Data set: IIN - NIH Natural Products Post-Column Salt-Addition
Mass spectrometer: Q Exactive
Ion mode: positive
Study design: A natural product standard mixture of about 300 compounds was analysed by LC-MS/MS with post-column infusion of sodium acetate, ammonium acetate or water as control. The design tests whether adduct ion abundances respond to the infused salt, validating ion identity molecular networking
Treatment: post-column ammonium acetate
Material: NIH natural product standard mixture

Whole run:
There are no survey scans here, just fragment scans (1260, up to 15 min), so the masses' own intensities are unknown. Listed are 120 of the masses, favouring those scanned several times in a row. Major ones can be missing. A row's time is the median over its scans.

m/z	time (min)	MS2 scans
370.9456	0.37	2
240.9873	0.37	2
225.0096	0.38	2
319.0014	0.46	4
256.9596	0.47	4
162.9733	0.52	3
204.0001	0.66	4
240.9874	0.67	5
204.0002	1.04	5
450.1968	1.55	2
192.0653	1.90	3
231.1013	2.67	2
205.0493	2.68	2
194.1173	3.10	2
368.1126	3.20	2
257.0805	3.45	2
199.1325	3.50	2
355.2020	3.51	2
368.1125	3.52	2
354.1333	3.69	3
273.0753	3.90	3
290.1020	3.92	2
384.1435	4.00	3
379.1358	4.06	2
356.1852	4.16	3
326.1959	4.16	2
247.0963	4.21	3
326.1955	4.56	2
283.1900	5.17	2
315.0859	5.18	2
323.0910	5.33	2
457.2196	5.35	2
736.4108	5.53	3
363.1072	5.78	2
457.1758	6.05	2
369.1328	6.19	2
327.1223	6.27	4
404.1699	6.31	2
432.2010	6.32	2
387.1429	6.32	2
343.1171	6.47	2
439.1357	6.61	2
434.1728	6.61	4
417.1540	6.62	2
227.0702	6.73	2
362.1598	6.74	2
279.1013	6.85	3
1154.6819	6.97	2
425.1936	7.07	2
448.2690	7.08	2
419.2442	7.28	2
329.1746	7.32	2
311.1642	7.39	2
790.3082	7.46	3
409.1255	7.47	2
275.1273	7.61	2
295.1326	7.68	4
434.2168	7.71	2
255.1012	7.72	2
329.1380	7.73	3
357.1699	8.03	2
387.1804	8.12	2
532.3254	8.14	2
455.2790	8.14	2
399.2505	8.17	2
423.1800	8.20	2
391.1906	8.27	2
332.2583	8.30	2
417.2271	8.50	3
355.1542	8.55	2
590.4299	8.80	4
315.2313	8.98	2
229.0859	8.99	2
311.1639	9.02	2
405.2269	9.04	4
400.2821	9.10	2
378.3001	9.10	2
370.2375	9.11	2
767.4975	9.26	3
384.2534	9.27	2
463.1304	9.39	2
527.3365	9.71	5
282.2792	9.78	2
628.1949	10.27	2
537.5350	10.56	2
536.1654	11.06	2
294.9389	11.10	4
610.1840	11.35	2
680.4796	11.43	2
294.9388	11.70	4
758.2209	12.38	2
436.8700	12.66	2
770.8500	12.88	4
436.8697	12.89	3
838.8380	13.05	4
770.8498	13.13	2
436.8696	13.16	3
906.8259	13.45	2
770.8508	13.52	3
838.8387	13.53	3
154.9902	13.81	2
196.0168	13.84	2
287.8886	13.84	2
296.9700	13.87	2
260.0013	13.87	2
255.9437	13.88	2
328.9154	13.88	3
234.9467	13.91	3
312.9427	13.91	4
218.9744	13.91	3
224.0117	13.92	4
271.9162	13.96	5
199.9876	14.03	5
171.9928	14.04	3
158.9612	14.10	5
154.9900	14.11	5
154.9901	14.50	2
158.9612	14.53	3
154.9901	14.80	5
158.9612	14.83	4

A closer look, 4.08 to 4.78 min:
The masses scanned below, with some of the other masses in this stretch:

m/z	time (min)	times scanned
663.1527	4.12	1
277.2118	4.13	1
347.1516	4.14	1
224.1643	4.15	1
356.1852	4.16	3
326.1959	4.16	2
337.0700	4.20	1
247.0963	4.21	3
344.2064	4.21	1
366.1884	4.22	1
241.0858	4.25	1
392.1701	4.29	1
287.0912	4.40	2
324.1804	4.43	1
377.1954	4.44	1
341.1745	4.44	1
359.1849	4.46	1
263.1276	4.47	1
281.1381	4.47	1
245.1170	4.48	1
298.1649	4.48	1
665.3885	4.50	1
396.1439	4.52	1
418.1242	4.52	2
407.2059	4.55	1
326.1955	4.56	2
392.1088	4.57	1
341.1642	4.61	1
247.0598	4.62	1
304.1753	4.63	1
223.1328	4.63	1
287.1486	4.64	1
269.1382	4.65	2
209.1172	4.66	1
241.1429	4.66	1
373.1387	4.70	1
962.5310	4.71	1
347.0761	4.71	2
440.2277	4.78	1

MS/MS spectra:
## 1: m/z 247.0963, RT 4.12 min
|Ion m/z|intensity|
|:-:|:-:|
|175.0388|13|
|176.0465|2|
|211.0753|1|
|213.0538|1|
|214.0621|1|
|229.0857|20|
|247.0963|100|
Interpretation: Marmesin, C14H14O4, [M+H]+, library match (level 2). SMILES CC(C)(O)C1Cc2cc3ccc(=O)oc3cc2O1. Class: Phenylpropanoids and polyketides / Coumarins and derivatives.
Peak assignments: 247.0963 C14H15O4+ (precursor) | 229.0857 C14H13O3+ (H2O lost) | 211.0753 C14H11O2+ (2 H2O lost) | 175.0388 C10H7O3+ (C4H8O lost)

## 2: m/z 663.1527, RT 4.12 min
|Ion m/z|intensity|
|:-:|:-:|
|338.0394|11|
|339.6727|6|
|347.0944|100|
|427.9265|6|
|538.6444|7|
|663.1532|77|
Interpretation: C28H32NaO17+; most likely C28H32O17 as [M+Na]+. No structure assigned. Confidence 0.86. Likely class: Flavonoids.
Possible structures for C28H32O17 [M+Na]+ (probability): Rhamnetin 3-laminaribioside, COc1cc(O)c2c(=O)c(OC3OC(CO)C(O)C(OC4OC(CO)C(O)C(O)C4O)C3O)c(-c3ccc(O)c(O)c3)oc2c1: 22% | RH-Mpap, COc1cc(O)c2c(=O)c(OC3OC(CO)C(O)C(O)C3OC3OC(CO)C(O)C(O)C3O)c(-c3ccc(O)c(O)c3)oc2c1: 10% | COc1ccc(-c2oc3cc(O)cc(O)c3c(=O)c2OC2OC(CO)C(O)C(O)C2OC2OC(CO)C(O)C(O)C2O)cc1O: 10% | Isorhamnetin 3-gentiobioside, COc1cc(-c2oc3cc(O)cc(O)c3c(=O)c2OC2OC(COC3OC(CO)C(O)C(O)C3O)C(O)C(O)C2O)ccc1O: 8% | not listed: 50%
Peak assignments: 663.1532 C28H32NaO17+ (precursor) | 347.0944 C12H20NaO10+ | 338.0394 C16H11NaO7+•

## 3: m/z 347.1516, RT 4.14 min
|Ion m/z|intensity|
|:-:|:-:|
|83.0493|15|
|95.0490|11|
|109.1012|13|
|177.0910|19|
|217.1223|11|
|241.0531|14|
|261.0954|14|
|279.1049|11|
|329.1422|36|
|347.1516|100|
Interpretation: Candidate ion formulas, none certain: C16H27O6S+ 0.83. Under C16H27O6S+: assigned ions: 329.1422 C16H25O5S+, 279.1049 C15H19O3S+, 217.1223 C14H17O2+, 177.0910 C11H13O2+, 109.1012 C8H13+, 95.0490 C6H7O+, 83.0493 C5H7O+. Losses from the precursor: H2O to 329.1422.

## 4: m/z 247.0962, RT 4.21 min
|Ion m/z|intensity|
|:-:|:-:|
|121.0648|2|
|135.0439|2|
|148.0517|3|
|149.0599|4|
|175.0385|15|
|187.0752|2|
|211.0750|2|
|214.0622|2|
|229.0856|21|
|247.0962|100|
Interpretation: Level 3: C14H14O4 | [M+H]+ | Marmesin or isomer | CC(C)(O)C1Cc2cc3ccc(=O)oc3cc2O1. Class: Phenylpropanoids and polyketides > Coumarins and derivatives.
Peak assignments: 247.0962 C14H15O4+ (precursor) | 229.0856 C14H13O3+ (H2O lost) | 211.0750 C14H11O2+ (2 H2O lost) | 175.0385 C10H7O3+ (C4H8O lost)

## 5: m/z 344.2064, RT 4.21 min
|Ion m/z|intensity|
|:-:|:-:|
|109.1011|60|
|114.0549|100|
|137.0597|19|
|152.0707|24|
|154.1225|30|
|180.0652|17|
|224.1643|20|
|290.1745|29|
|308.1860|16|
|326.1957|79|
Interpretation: Tentative: 3-hydroxy-6-[[(E)-3-hydroxy-2,4-dimethylhept-4-enoyl]amino]-2,4-dimethyl-5-oxohexanoic acid (C17H29NO6, [M+H]+), CCC=C(C)C(O)C(C)C(=O)NCC(=O)C(C)C(O)C(C)C(=O)O, or a close isomer.
Peak assignments: 326.1957 C17H28NO5+ (H2O lost) | 308.1860 C17H26NO4+ (2 H2O lost) | 290.1745 C17H24NO3+ (3 H2O lost) | 224.1643 C13H22NO2+ (C4H8O4 lost) | 180.0652 C9H10NO3+ | 154.1225 C9H16NO+ (C8H14O5 lost) | 152.0707 C8H10NO2+ (C9H20O4 lost) | 137.0597 C8H9O2+ | 114.0549 C5H8NO2+ | 109.1011 C8H13+

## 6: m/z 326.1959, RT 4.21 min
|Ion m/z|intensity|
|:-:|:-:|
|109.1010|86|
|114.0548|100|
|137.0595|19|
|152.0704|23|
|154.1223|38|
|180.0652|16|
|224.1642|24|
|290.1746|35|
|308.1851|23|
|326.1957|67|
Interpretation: Comes out with scan 5, and the two masses fit one molecule, C17H29NO6, as [M+H]+ there and [M+H-H2O]+ here. That would make the ion C17H28NO5+.
Peak assignments: 326.1957 C17H28NO5+ (precursor) | 308.1851 C17H26NO4+ (H2O lost) | 290.1746 C17H24NO3+ (2 H2O lost) | 224.1642 C13H22NO2+ (C4H6O3 lost) | 180.0652 C9H10NO3+ (C8H18O2 lost) | 154.1223 C9H16NO+ (C8H12O4 lost) | 152.0704 C8H10NO2+ (C9H18O3 lost) | 137.0595 C8H9O2+ (C9H19NO3 lost) | 114.0548 C5H8NO2+ | 109.1010 C8H13+

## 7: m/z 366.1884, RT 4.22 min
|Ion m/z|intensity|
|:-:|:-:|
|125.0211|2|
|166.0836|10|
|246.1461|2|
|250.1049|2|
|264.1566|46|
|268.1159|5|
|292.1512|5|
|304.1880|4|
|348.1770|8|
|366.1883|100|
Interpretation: Comes out with scan 5, and together they fit one molecule, C17H29NO6, as [M+H]+ there and [M+Na]+ here. [M+Na]+, C17H29NO6, CCC=C(C)C(O)C(C)C(=O)NCC(=O)C(C)C(O)C(C)C(=O)O, 3-hydroxy-6-[[(E)-3-hydroxy-2,4-dimethylhept-4-enoyl]amino]-2,4-dimethyl-5-oxohexanoic acid [level 2]. Compound class: Organic acids and derivatives > Hydroxy acids and derivatives.
Peak assignments: 366.1883 C17H29NNaO6+ (precursor) | 348.1770 C17H27NNaO5+ (H2O lost) | 292.1512 C14H23NNaO4+ (C3H6O2 lost) | 268.1159 C11H19NNaO5+ (C6H10O lost) | 264.1566 C13H23NNaO3+ (C4H6O3 lost) | 250.1049 C11H17NNaO4+ (C6H12O2 lost) | 246.1461 C13H21NNaO2+ (C4H8O4 lost) | 166.0836 C7H13NNaO2+ | 125.0211 C4H6NaO3+

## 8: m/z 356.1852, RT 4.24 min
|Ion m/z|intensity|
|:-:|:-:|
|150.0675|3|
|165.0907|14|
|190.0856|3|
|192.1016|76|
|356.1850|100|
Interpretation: Level 2: Tetrahydropalmatine | C21H25NO4 | [M+H]+ | C1c2ccc(OC)c(OC)c2CN2CCc3cc(OC)c(OC)cc3C12 Stereochemistry is not determined. (Alkaloids and derivatives / Protoberberine alkaloids and derivatives).
Peak assignments: 356.1850 C21H26NO4+ (precursor) | 192.1016 C11H14NO2+ (C10H12O2 lost) | 190.0856 C11H12NO2+ (C10H14O2 lost) | 165.0907 C10H13O2+ (C11H13NO2 lost)

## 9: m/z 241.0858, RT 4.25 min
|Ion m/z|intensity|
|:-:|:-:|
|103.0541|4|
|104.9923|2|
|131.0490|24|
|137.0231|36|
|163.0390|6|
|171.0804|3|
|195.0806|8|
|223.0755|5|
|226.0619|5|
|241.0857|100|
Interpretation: Neutral formula C15H12O3 ([M+H]+); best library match 7-Hydroxyflavanone, SMILES O=C1CC(c2ccccc2)Oc2cc(O)ccc21. Alternative with the same formula: 2',4'-Dihydroxychalcone (O=C(C=Cc1ccccc1)c1ccc(O)cc1O).
Peak assignments: 241.0857 C15H13O3+ (precursor) | 226.0619 C14H10O3+• | 223.0755 C15H11O2+ (H2O lost) | 195.0806 C14H11O+ (CH2O2 lost) | 171.0804 C12H11O+ (C3H2O2 lost) | 163.0390 C9H7O3+ (C6H6 lost) | 137.0231 C7H5O3+ (C8H8 lost) | 131.0490 C9H7O+ (C6H6O2 lost) | 103.0541 C8H7+ (C7H6O3 lost)

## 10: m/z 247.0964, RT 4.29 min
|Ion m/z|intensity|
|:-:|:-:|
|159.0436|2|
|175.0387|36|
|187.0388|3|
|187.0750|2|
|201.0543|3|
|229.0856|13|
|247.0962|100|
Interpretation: C14H15O4+; most likely C14H14O4 as [M+H]+. No structure assigned. Confidence 0.99. Likely class: Coumarins and derivatives.
Possible structures for C14H14O4 [M+H]+ (probability): CC1(C)Oc2ccc3ccc(=O)oc3c2CC1O: 28% | columbianetin, CC(C)(O)C1Cc2c(ccc3ccc(=O)oc23)O1: 14% | CC1(CO)CCc2c(ccc3ccc(=O)oc23)O1: 11% | CC(CO)C1Cc2c(ccc3ccc(=O)oc23)O1 (in silico): 8% | CC1(C)OC1Cc1c(O)ccc2ccc(=O)oc12: 3% | not listed: 36%
Peak assignments: 247.0962 C14H15O4+ (precursor) | 229.0856 C14H13O3+ (H2O lost) | 201.0543 C12H9O3+ (C2H6O lost) | 187.0750 C12H11O2+ (C2H4O2 lost) | 187.0388 C11H7O3+ (C3H8O lost) | 175.0387 C10H7O3+ (C4H8O lost) | 159.0436 C10H7O2+ (C4H8O2 lost)

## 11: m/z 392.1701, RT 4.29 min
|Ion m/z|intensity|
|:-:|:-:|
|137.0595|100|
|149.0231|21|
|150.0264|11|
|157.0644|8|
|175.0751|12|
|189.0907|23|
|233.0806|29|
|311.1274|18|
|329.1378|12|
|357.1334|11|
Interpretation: Tentative: Nortrachelogenin (C20H22O7, [M+NH4]+), COc1cc(CC2COC(=O)C2(O)Cc2ccc(O)c(OC)c2)ccc1O, or a close isomer. Compound class: Lignans, neolignans and related compounds > Furanoid lignans.
Peak assignments: 357.1334 C20H21O6+ (H2O + NH3 lost) | 329.1378 C19H21O5+ (CH5NO2 lost) | 311.1274 C19H19O4+ | 233.0806 C13H13O4+ (C7H13NO3 lost) | 189.0907 C12H13O2+ | 175.0751 C11H11O2+ | 157.0644 C11H9O+ | 137.0595 C8H9O2+

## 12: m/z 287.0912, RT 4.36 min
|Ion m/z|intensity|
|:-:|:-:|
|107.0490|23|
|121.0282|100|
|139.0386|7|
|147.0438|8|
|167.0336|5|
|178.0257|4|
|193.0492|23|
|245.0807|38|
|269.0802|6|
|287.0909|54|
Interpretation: [M+H]+, C16H14O5, COc1c(C=CC(=O)c2ccc(O)cc2)ccc(O)c1O, licochalcone B [level 2]. (Phenylpropanoids and polyketides > Linear 1,3-diarylpropanoids).
Peak assignments: 287.0909 C16H15O5+ (precursor) | 269.0802 C16H13O4+ (H2O lost) | 245.0807 C14H13O4+ (C2H2O lost) | 193.0492 C10H9O4+ (*C(=O)C=Cc1ccc(O)c(O)c1OC) | 167.0336 C8H7O4+ (C8H8O lost) | 147.0438 C9H7O2+ coumaroyl acylium | 139.0386 C7H7O3+ (*c1ccc(O)c(O)c1OC) | 121.0282 C7H5O2+ (*C(=O)c1ccc(O)cc1) | 107.0490 C7H7O+ (C9H8O4 lost)

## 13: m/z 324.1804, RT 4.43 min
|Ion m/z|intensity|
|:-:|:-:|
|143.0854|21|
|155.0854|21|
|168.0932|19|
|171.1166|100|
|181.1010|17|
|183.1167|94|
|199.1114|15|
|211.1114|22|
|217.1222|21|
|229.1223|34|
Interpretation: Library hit: Perymeniolide; C17H22O5; [M+NH4]+; C=C1C(=O)OC2C=C(COC(C)=O)CCC=C(CO)CCC12. Stereochemistry is not determined.
Peak assignments: 229.1223 C15H17O2+ | 217.1222 C14H17O2+ (C3H9NO3 lost) | 211.1114 C15H15O+ | 199.1114 C14H15O+ | 183.1167 C14H15+ | 181.1010 C14H13+ | 171.1166 C13H15+ (C4H11NO5 lost) | 168.0932 C13H12+• | 155.0854 C12H11+ | 143.0854 C11H11+ (C6H15NO5 lost)

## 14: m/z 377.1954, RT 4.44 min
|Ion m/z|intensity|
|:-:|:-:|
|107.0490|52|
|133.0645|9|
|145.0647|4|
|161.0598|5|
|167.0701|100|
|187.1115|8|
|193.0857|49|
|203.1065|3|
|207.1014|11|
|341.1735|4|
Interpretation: Likely Diarylcomosol III, COc1cc(CCC(O)CC(O)CCc2ccc(O)cc2)cc(OC)c1O (C21H28O6, [M+H]+). Confidence 0.77. Likely class: Diarylheptanoids.
Possible structures for C21H28O6 [M+H]+ (probability): Diarylcomosol III, COc1cc(CCC(O)CC(O)CCc2ccc(O)cc2)cc(OC)c1O: 77% | not listed: 23%
Peak assignments: 341.1735 C21H25O4+ (2 H2O lost) | 207.1014 C12H15O3+ (C9H14O3 lost) | 193.0857 C11H13O3+ (C10H16O3 lost) | 187.1115 C13H15O+ (C8H14O5 lost) | 167.0701 C9H11O3+ (*Cc1cc(OC)c(O)c(OC)c1) | 161.0598 C10H9O2+ | 133.0645 C9H9O+ | 107.0490 C7H7O+ hydroxybenzyl

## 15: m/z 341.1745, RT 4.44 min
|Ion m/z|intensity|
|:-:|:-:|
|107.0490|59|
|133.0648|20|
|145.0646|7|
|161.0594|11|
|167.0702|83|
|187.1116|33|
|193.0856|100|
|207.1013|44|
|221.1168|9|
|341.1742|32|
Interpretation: Comes out with scan 14, and the two masses fit one molecule, C21H28O6, as [M+H]+ there and [M+H-2H2O]+ here. So this ion is probably C21H25O4+.
Peak assignments: 341.1742 C21H25O4+ (precursor) | 221.1168 C13H17O3+ (C8H8O lost) | 207.1013 C12H15O3+ (C9H10O lost) | 193.0856 C11H13O3+ (C10H12O lost) | 187.1116 C13H15O+ (C8H10O3 lost) | 167.0702 C9H11O3+ (C12H14O lost) | 161.0594 C10H9O2+ (C11H16O2 lost) | 145.0646 C10H9O+ (C11H16O3 lost) | 133.0648 C9H9O+ | 107.0490 C7H7O+

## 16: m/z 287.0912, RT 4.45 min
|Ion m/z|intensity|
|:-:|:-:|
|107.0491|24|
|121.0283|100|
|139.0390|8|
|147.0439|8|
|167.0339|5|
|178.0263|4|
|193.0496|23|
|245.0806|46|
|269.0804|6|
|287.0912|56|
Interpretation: [M+H]+, C16H14O5, COc1c(C=CC(=O)c2ccc(O)cc2)ccc(O)c1O, licochalcone B [level 2]. Belongs to Phenylpropanoids and polyketides > Linear 1,3-diarylpropanoids.
Peak assignments: 287.0912 C16H15O5+ (precursor) | 269.0804 C16H13O4+ (H2O lost) | 245.0806 C14H13O4+ (C2H2O lost) | 193.0496 C10H9O4+ (*C(=O)C=Cc1ccc(O)c(O)c1OC) | 167.0339 C8H7O4+ (C8H8O lost) | 147.0439 C9H7O2+ coumaroyl acylium | 139.0390 C7H7O3+ (*c1ccc(O)c(O)c1OC) | 121.0283 C7H5O2+ (*C(=O)c1ccc(O)cc1) | 107.0491 C7H7O+ (C9H8O4 lost)

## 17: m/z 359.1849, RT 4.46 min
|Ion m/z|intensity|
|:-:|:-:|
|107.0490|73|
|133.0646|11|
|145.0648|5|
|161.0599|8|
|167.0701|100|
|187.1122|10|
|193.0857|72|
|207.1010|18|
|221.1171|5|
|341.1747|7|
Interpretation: Elutes with scan 14, and the two masses fit one molecule, C21H28O6, as [M+H]+ there and [M+H-H2O]+ here. That would make the ion C21H27O5+.
Peak assignments: 341.1747 C21H25O4+ (H2O lost) | 221.1171 C13H17O3+ (C8H10O2 lost) | 207.1010 C12H15O3+ (C9H12O2 lost) | 193.0857 C11H13O3+ (C10H14O2 lost) | 187.1122 C13H15O+ (C8H12O4 lost) | 167.0701 C9H11O3+ (C12H16O2 lost) | 161.0599 C10H9O2+ (C11H18O3 lost) | 145.0648 C10H9O+ | 133.0646 C9H9O+ | 107.0490 C7H7O+

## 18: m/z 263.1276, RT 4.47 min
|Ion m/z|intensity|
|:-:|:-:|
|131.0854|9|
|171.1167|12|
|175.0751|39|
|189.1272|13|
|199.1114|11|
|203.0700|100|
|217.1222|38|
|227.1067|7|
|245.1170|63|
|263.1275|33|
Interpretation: Ion formula C15H19O4+; adduct and structure open. Confidence 1.00.
Peak assignments: 263.1275 C15H19O4+ (precursor) | 245.1170 C15H17O3+ (H2O lost) | 227.1067 C15H15O2+ (2 H2O lost) | 217.1222 C14H17O2+ (CH2O2 lost) | 203.0700 C12H11O3+ (C3H8O lost) | 199.1114 C14H15O+ (CH2O2 + H2O lost) | 189.1272 C13H17O+ (C2H2O3 lost) | 175.0751 C11H11O2+ (C4H8O2 lost) | 171.1167 C13H15+ (C2H4O4 lost) | 131.0854 C10H11+ (C5H8O4 lost)

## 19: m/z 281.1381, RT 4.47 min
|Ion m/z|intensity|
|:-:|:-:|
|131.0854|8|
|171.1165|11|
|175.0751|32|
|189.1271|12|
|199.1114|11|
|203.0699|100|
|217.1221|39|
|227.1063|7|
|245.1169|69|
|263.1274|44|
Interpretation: Ion formula C15H21O5+; adduct and structure open. Confidence 1.00. Likely class: Prenol lipids.
Peak assignments: 263.1274 C15H19O4+ (H2O lost) | 245.1169 C15H17O3+ (2 H2O lost) | 227.1063 C15H15O2+ (3 H2O lost) | 217.1221 C14H17O2+ (CH2O2 + H2O lost) | 203.0699 C12H11O3+ | 199.1114 C14H15O+ | 189.1271 C13H17O+ (C2H4O4 lost) | 175.0751 C11H11O2+ (C4H10O3 lost) | 171.1165 C13H15+ (C2H6O5 lost) | 131.0854 C10H11+ (C5H10O5 lost)

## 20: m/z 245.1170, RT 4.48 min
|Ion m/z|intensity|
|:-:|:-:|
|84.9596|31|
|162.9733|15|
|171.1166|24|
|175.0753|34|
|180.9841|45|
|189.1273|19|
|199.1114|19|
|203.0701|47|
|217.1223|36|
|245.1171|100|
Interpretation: Ion formula C15H17O3+; adduct and structure open. Confidence 0.98.
Peak assignments: 245.1171 C15H17O3+ (precursor) | 217.1223 C14H17O2+ (CO lost) | 203.0701 C12H11O3+ (C3H6 lost) | 199.1114 C14H15O+ (CH2O2 lost) | 189.1273 C13H17O+ (C2O2 lost) | 175.0753 C11H11O2+ (C4H6O lost) | 171.1166 C13H15+ (C2H2O3 lost)

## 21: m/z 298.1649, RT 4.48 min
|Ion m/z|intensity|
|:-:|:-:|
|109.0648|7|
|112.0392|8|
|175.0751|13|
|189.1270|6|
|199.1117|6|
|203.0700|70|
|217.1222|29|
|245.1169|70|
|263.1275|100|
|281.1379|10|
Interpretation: C15H24NO5+; most likely C15H20O5 as [M+NH4]+. No structure assigned. Confidence 0.99.
Possible structures for C15H20O5 [M+NH4]+ (probability): Koningic acid, CC(C)C1CCC2(CO2)C2C(=O)OCC(C(=O)O)=CC12: 12% | CC(C)C1CCC2=C(C(=O)OC2)C1C=C(CO)C(=O)O: 4% | not listed: 84%
Peak assignments: 281.1379 C15H21O5+ (NH3 lost) | 263.1275 C15H19O4+ (H2O + NH3 lost) | 245.1169 C15H17O3+ (2 H2O + NH3 lost) | 217.1222 C14H17O2+ | 203.0700 C12H11O3+ | 199.1117 C14H15O+ | 189.1270 C13H17O+ (C2H7NO4 lost) | 109.0648 C7H9O+ (C8H15NO4 lost)

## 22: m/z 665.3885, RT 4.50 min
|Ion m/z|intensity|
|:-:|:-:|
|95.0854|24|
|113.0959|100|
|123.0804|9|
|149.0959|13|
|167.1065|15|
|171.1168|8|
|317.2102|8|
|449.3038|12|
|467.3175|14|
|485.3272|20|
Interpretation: Ion formula C36H57O11+; adduct and structure open. Confidence 1.00. Likely class: Steroids and steroid derivatives.
Peak assignments: 485.3272 C30H45O5+ (C6H12O6 lost) | 317.2102 C20H29O3+ | 171.1168 C13H15+ | 167.1065 C10H15O2+ | 149.0959 C10H13O+ | 123.0804 C8H11O+ | 113.0959 C7H13O+ | 95.0854 C7H11+

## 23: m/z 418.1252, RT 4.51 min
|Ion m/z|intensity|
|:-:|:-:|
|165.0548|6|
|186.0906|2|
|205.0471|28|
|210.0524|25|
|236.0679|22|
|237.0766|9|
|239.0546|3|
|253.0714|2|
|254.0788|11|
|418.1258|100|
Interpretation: C22H21NNaO6+; most likely C22H21NO6 as [M+Na]+. No structure assigned. Confidence 0.95.
Peak assignments: 418.1258 C22H21NNaO6+ (precursor) | 254.0788 C13H13NNaO3+ (C9H8O3 lost) | 239.0546 C11H11O6+ (C11H10NNa lost) | 237.0766 C13H12NNaO2+• | 236.0679 C13H11NNaO2+ (C9H10O4 lost) | 210.0524 C11H9NNaO2+ | 205.0471 C9H10NaO4+ | 186.0906 C12H12NO+ | 165.0548 C9H9O3+

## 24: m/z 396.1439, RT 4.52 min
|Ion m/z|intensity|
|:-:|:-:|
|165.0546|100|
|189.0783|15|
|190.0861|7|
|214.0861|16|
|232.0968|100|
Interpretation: Ion formula C22H22NO6+; adduct and structure open. Confidence 0.98.
Peak assignments: 232.0968 C13H14NO3+ (C9H8O3 lost) | 214.0861 C13H12NO2+ (C9H10O4 lost) | 190.0861 C11H12NO2+ | 189.0783 C11H11NO2+• | 165.0546 C9H9O3+

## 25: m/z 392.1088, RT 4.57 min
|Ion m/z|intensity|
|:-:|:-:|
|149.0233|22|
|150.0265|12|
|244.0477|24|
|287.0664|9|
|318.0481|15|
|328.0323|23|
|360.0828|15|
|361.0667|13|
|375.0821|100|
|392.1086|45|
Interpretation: The ion is best explained as C17H18N3O8+.
Peak assignments: 392.1086 C17H18N3O8+ (precursor) | 375.0821 C17H15N2O8+ (NH3 lost) | 361.0667 C16H13N2O8+ (CH5N lost) | 360.0828 C16H14N3O7+ (CH4O lost) | 328.0323 C15H8N2O7+• | 318.0481 C14H10N2O7+• | 287.0664 C14H11N2O5+ (C3H7NO3 lost) | 244.0477 C12H8N2O4+• | 149.0233 C8H5O3+

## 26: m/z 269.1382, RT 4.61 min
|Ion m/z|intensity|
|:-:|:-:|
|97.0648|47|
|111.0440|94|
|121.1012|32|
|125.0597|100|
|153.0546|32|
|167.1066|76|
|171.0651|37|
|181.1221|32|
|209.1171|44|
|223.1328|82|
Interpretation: Ion formula C14H21O5+; adduct and structure open. Confidence 1.00.
Peak assignments: 223.1328 C13H19O3+ (CH2O2 lost) | 209.1171 C12H17O3+ (C2H4O2 lost) | 181.1221 C11H17O2+ (C3H4O3 lost) | 171.0651 C8H11O4+ (C6H10O lost) | 167.1066 C10H15O2+ (C4H6O3 lost) | 153.0546 C8H9O3+ (C6H12O2 lost) | 125.0597 C7H9O2+ (C7H12O3 lost) | 121.1012 C9H13+ (C5H8O5 lost) | 111.0440 C6H7O2+ (C8H14O3 lost) | 97.0648 C6H9O+ (C8H12O4 lost)

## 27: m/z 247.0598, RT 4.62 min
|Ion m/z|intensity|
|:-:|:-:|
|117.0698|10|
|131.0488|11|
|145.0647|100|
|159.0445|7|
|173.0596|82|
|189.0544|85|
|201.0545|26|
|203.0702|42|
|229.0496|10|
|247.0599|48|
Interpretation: Ion formula C13H11O5+; adduct and structure open. Confidence 0.99.
Peak assignments: 247.0599 C13H11O5+ (precursor) | 229.0496 C13H9O4+ (H2O lost) | 203.0702 C12H11O3+ (CO2 lost) | 201.0545 C12H9O3+ (CH2O2 lost) | 189.0544 C11H9O3+ (C2H2O2 lost) | 173.0596 C11H9O2+ (C2H2O3 lost) | 159.0445 C10H7O2+ (C3H4O3 lost) | 145.0647 C10H9O+ (C3H2O4 lost) | 131.0488 C9H7O+ (C4H4O4 lost) | 117.0698 C9H9+ (C4H2O5 lost)

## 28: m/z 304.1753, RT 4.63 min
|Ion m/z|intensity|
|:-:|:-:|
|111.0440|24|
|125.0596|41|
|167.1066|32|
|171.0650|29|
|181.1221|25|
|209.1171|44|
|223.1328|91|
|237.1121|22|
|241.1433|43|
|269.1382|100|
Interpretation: methyl 2-ethyl-4-[(3R,4R,5S)-5-hydroxy-4,5-dimethyl-2-oxooxolan-3-yl]-2-methyl-3-oxobutanoate, C14H22O6, [M+NH4]+, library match (level 2). SMILES CCC(C)(C(=O)CC1C(=O)OC(C)(O)C1C)C(=O)OC Regioisomers cannot be ruled out by MS2. Compound class: Lipids and lipid-like molecules / Fatty Acyls.
Peak assignments: 269.1382 C14H21O5+ (H2O + NH3 lost) | 241.1433 C13H21O4+ (CH5NO2 lost) | 237.1121 C13H17O4+ | 223.1328 C13H19O3+ | 209.1171 C12H17O3+ | 181.1221 C11H17O2+ (C3H9NO4 lost) | 171.0650 C8H11O4+ (*C(=O)CC1C(=O)OC(C)(O)C1C) | 167.1066 C10H15O2+ (C4H11NO4 lost) | 125.0596 C7H9O2+ (C7H17NO4 lost) | 111.0440 C6H7O2+ (C8H19NO4 lost)

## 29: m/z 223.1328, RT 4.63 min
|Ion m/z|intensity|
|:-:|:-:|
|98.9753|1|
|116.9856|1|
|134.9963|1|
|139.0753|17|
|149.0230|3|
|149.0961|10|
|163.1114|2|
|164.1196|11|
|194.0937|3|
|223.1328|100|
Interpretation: Ion formula probably C13H19O3+. Confidence 0.74.
Peak assignments: 223.1328 C13H19O3+ (precursor) | 194.0937 C11H14O3+• | 164.1196 C11H16O+• | 163.1114 C11H15O+ (C2H4O2 lost) | 149.0961 C10H13O+ (C3H6O2 lost) | 139.0753 C8H11O2+ (C5H8O lost)

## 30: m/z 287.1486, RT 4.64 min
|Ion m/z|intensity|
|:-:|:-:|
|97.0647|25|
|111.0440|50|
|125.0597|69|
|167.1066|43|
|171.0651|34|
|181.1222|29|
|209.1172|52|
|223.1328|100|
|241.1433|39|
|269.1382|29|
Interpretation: Elutes with scan 28, and the two masses fit one molecule, C14H22O6, as [M+NH4]+ there and [M+H]+ here. [M+H]+, C14H22O6, O=C(CC1C(=O)OC(C)(O)C1C)C(C)(CC)C(=O)OC, methyl 2-ethyl-4-[(3R,4R,5S)-5-hydroxy-4,5-dimethyl-2-oxooxolan-3-yl]-2-methyl-3-oxobutanoate [level 2].
Peak assignments: 241.1433 C13H21O4+ (CH2O2 lost) | 223.1328 C13H19O3+ (CH2O2 + H2O lost) | 209.1172 C12H17O3+ (C2H6O3 lost) | 181.1222 C11H17O2+ (C3H6O4 lost) | 171.0651 C8H11O4+ (*C(=O)CC1C(=O)OC(C)(O)C1C) | 167.1066 C10H15O2+ (C4H8O4 lost) | 125.0597 C7H9O2+ (C7H14O4 lost) | 111.0440 C6H7O2+ (C8H16O4 lost) | 97.0647 C6H9O+ (C8H14O5 lost)

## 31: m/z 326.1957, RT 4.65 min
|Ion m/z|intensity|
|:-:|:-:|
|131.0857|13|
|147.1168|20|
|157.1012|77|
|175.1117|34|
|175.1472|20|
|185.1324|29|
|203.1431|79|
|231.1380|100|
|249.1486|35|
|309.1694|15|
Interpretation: Ion formula C17H28NO5+; adduct and structure open. Confidence 1.00. Likely class: Prenol lipids.
Peak assignments: 309.1694 C17H25O5+ (NH3 lost) | 249.1486 C15H21O3+ (C2H7NO2 lost) | 231.1380 C15H19O2+ | 203.1431 C14H19O+ (C3H9NO4 lost) | 185.1324 C14H17+ | 175.1472 C13H19+ (C4H9NO5 lost) | 175.1117 C12H15O+ (C5H13NO4 lost) | 157.1012 C12H13+ | 147.1168 C11H15+ (C6H13NO5 lost) | 131.0857 C10H11+ (C7H17NO5 lost)

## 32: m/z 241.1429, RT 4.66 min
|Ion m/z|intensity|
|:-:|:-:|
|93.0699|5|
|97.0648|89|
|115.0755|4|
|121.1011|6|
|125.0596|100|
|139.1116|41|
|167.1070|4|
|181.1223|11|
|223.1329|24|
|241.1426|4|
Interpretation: Ion formula C13H21O4+; adduct and structure open. Confidence 0.97.
Peak assignments: 241.1426 C13H21O4+ (precursor) | 223.1329 C13H19O3+ (H2O lost) | 181.1223 C11H17O2+ (C2H4O2 lost) | 167.1070 C10H15O2+ (C3H6O2 lost) | 139.1116 C9H15O+ (C4H6O3 lost) | 125.0596 C7H9O2+ (C6H12O2 lost) | 121.1011 C9H13+ (C4H8O4 lost) | 115.0755 C6H11O2+ (C7H10O2 lost) | 97.0648 C6H9O+ (C7H12O3 lost) | 93.0699 C7H9+ (C6H12O4 lost)

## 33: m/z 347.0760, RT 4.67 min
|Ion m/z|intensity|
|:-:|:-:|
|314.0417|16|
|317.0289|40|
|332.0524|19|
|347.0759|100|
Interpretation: Ion formula C17H15O8+; adduct and structure open. Confidence 1.00. Likely class: Flavonoids.
Peak assignments: 347.0759 C17H15O8+ (precursor) | 332.0524 C16H12O8+• | 317.0289 C15H9O8+ (C2H6 lost) | 314.0417 C16H10O7+•

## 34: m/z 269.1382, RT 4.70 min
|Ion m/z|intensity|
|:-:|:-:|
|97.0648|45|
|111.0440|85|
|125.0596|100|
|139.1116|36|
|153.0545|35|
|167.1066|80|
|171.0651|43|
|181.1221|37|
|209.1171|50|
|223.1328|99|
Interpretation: Comes out with scan 28, and the two masses fit one molecule, C14H22O6, as [M+NH4]+ there and [M+H-H2O]+ here. The ion is then C14H21O5+.
Peak assignments: 223.1328 C13H19O3+ (CH2O2 lost) | 209.1171 C12H17O3+ (C2H4O2 lost) | 181.1221 C11H17O2+ (C3H4O3 lost) | 171.0651 C8H11O4+ (C6H10O lost) | 167.1066 C10H15O2+ (C4H6O3 lost) | 153.0545 C8H9O3+ (C6H12O2 lost) | 139.1116 C9H15O+ (C5H6O4 lost) | 125.0596 C7H9O2+ (C7H12O3 lost) | 111.0440 C6H7O2+ (C8H14O3 lost) | 97.0648 C6H9O+ (C8H12O4 lost)

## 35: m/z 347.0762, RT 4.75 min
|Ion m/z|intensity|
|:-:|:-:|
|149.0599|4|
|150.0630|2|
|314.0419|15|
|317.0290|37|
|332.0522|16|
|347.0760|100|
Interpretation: COc1c(O)c(OC)c2oc(-c3ccc(O)c(O)c3)cc(=O)c2c1O or a close isomer (C17H14O8, [M+H]+). Confidence 0.95. Likely class: Flavonoids.
Peak assignments: 347.0760 C17H15O8+ (precursor) | 332.0522 C16H12O8+• | 317.0290 C15H9O8+ (C2H6 lost) | 314.0419 C16H10O7+• | 149.0599 C9H9O2+ (C8H6O6 lost)

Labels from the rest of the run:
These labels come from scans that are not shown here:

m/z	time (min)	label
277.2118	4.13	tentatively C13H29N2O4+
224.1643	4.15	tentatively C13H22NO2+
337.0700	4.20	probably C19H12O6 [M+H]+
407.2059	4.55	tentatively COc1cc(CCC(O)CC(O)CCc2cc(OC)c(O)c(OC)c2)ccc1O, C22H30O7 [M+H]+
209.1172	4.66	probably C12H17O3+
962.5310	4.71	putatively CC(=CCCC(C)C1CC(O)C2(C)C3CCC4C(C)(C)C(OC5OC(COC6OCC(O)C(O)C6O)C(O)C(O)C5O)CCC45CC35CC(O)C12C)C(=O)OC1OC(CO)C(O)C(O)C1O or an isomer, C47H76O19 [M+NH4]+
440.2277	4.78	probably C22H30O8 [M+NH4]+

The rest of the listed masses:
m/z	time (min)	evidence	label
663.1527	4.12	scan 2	probably C28H32O17 [M+Na]+
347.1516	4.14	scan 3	unknown
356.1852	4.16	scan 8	putatively Tetrahydropalmatine, C21H25NO4 [M+H]+
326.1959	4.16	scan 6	C17H28NO5+
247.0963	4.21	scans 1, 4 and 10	putatively Marmesin, C14H14O4 [M+H]+
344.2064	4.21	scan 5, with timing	probably [M+H]+ of the molecule that gives 366.1884 (C17H29NO6)
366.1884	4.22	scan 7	putatively 3-hydroxy-6-[[(E)-3-hydroxy-2,4-dimethylhept-4-enoyl]amino]-2,4-dimethyl-5-oxohexanoic acid, C17H29NO6 [M+Na]+
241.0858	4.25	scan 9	putatively 7-Hydroxyflavanone or an isomer, C15H12O3 [M+H]+
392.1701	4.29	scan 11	tentatively Nortrachelogenin or an isomer, C20H22O7 [M+NH4]+
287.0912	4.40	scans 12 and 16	putatively licochalcone B, C16H14O5 [M+H]+
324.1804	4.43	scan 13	putatively Perymeniolide, C17H22O5 [M+NH4]+
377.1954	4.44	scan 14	likely Diarylcomosol III, C21H28O6 [M+H]+
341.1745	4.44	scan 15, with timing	probably [M+H-2H2O]+ of the molecule that gives 377.1954 (likely Diarylcomosol III)
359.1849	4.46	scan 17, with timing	probably [M+H-H2O]+ of the molecule that gives 377.1954 (likely Diarylcomosol III)
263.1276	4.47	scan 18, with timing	probably [M+H-H2O]+ of the molecule that gives 298.1649 (C15H20O5)
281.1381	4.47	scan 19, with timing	probably [M+H]+ of the molecule that gives 298.1649 (C15H20O5)
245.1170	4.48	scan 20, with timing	probably [M+H-2H2O]+ of the molecule that gives 298.1649 (C15H20O5)
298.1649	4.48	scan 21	probably C15H20O5 [M+NH4]+
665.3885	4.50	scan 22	C36H57O11+
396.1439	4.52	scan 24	C22H22NO6+
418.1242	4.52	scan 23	probably C22H21NO6 [M+Na]+
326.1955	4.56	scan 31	C17H28NO5+
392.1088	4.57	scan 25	C17H18N3O8+
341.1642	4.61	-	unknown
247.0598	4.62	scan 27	C13H11O5+
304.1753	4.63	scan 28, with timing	probably [M+NH4]+ of the molecule that gives 287.1486 (C14H22O6)
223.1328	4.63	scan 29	tentatively C13H19O3+
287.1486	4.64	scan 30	putatively methyl 2-ethyl-4-[(3R,4R,5S)-5-hydroxy-4,5-dimethyl-2-oxooxolan-3-yl]-2-methyl-3-oxobutanoate, C14H22O6 [M+H]+
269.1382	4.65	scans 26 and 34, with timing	probably [M+H-H2O]+ of the molecule that gives 287.1486 (C14H22O6)
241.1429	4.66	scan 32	C13H21O4+
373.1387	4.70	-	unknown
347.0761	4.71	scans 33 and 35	COc1c(O)c(OC)c2oc(-c3ccc(O)c(O)c3)cc(=O)c2c1O or an isomer, C17H14O8 [M+H]+

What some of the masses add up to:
- At 4.22 min, 2 masses probably come from one molecule, putatively 3-hydroxy-6-[[(E)-3-hydroxy-2,4-dimethylhept-4-enoyl]amino]-2,4-dimethyl-5-oxohexanoic acid (C17H29NO6): 366.1884 [M+Na]+ and 344.2064 [M+H]+.
- At 4.44 min, 3 masses probably come from one molecule, likely Diarylcomosol III (C21H28O6): 377.1954 [M+H]+, 359.1849 [M+H-H2O]+ and 341.1745 [M+H-2H2O]+.
- At 4.48 min, 4 masses probably come from one molecule, C15H20O5: 298.1649 [M+NH4]+, 281.1381 [M+H]+, 263.1276 [M+H-H2O]+ and 245.1170 [M+H-2H2O]+.
- At 4.64 min, 3 masses probably come from one molecule, putatively methyl 2-ethyl-4-[(3R,4R,5S)-5-hydroxy-4,5-dimethyl-2-oxooxolan-3-yl]-2-methyl-3-oxobutanoate (C14H22O6): 287.1486 [M+H]+, 304.1753 [M+NH4]+ and 269.1382 [M+H-H2O]+.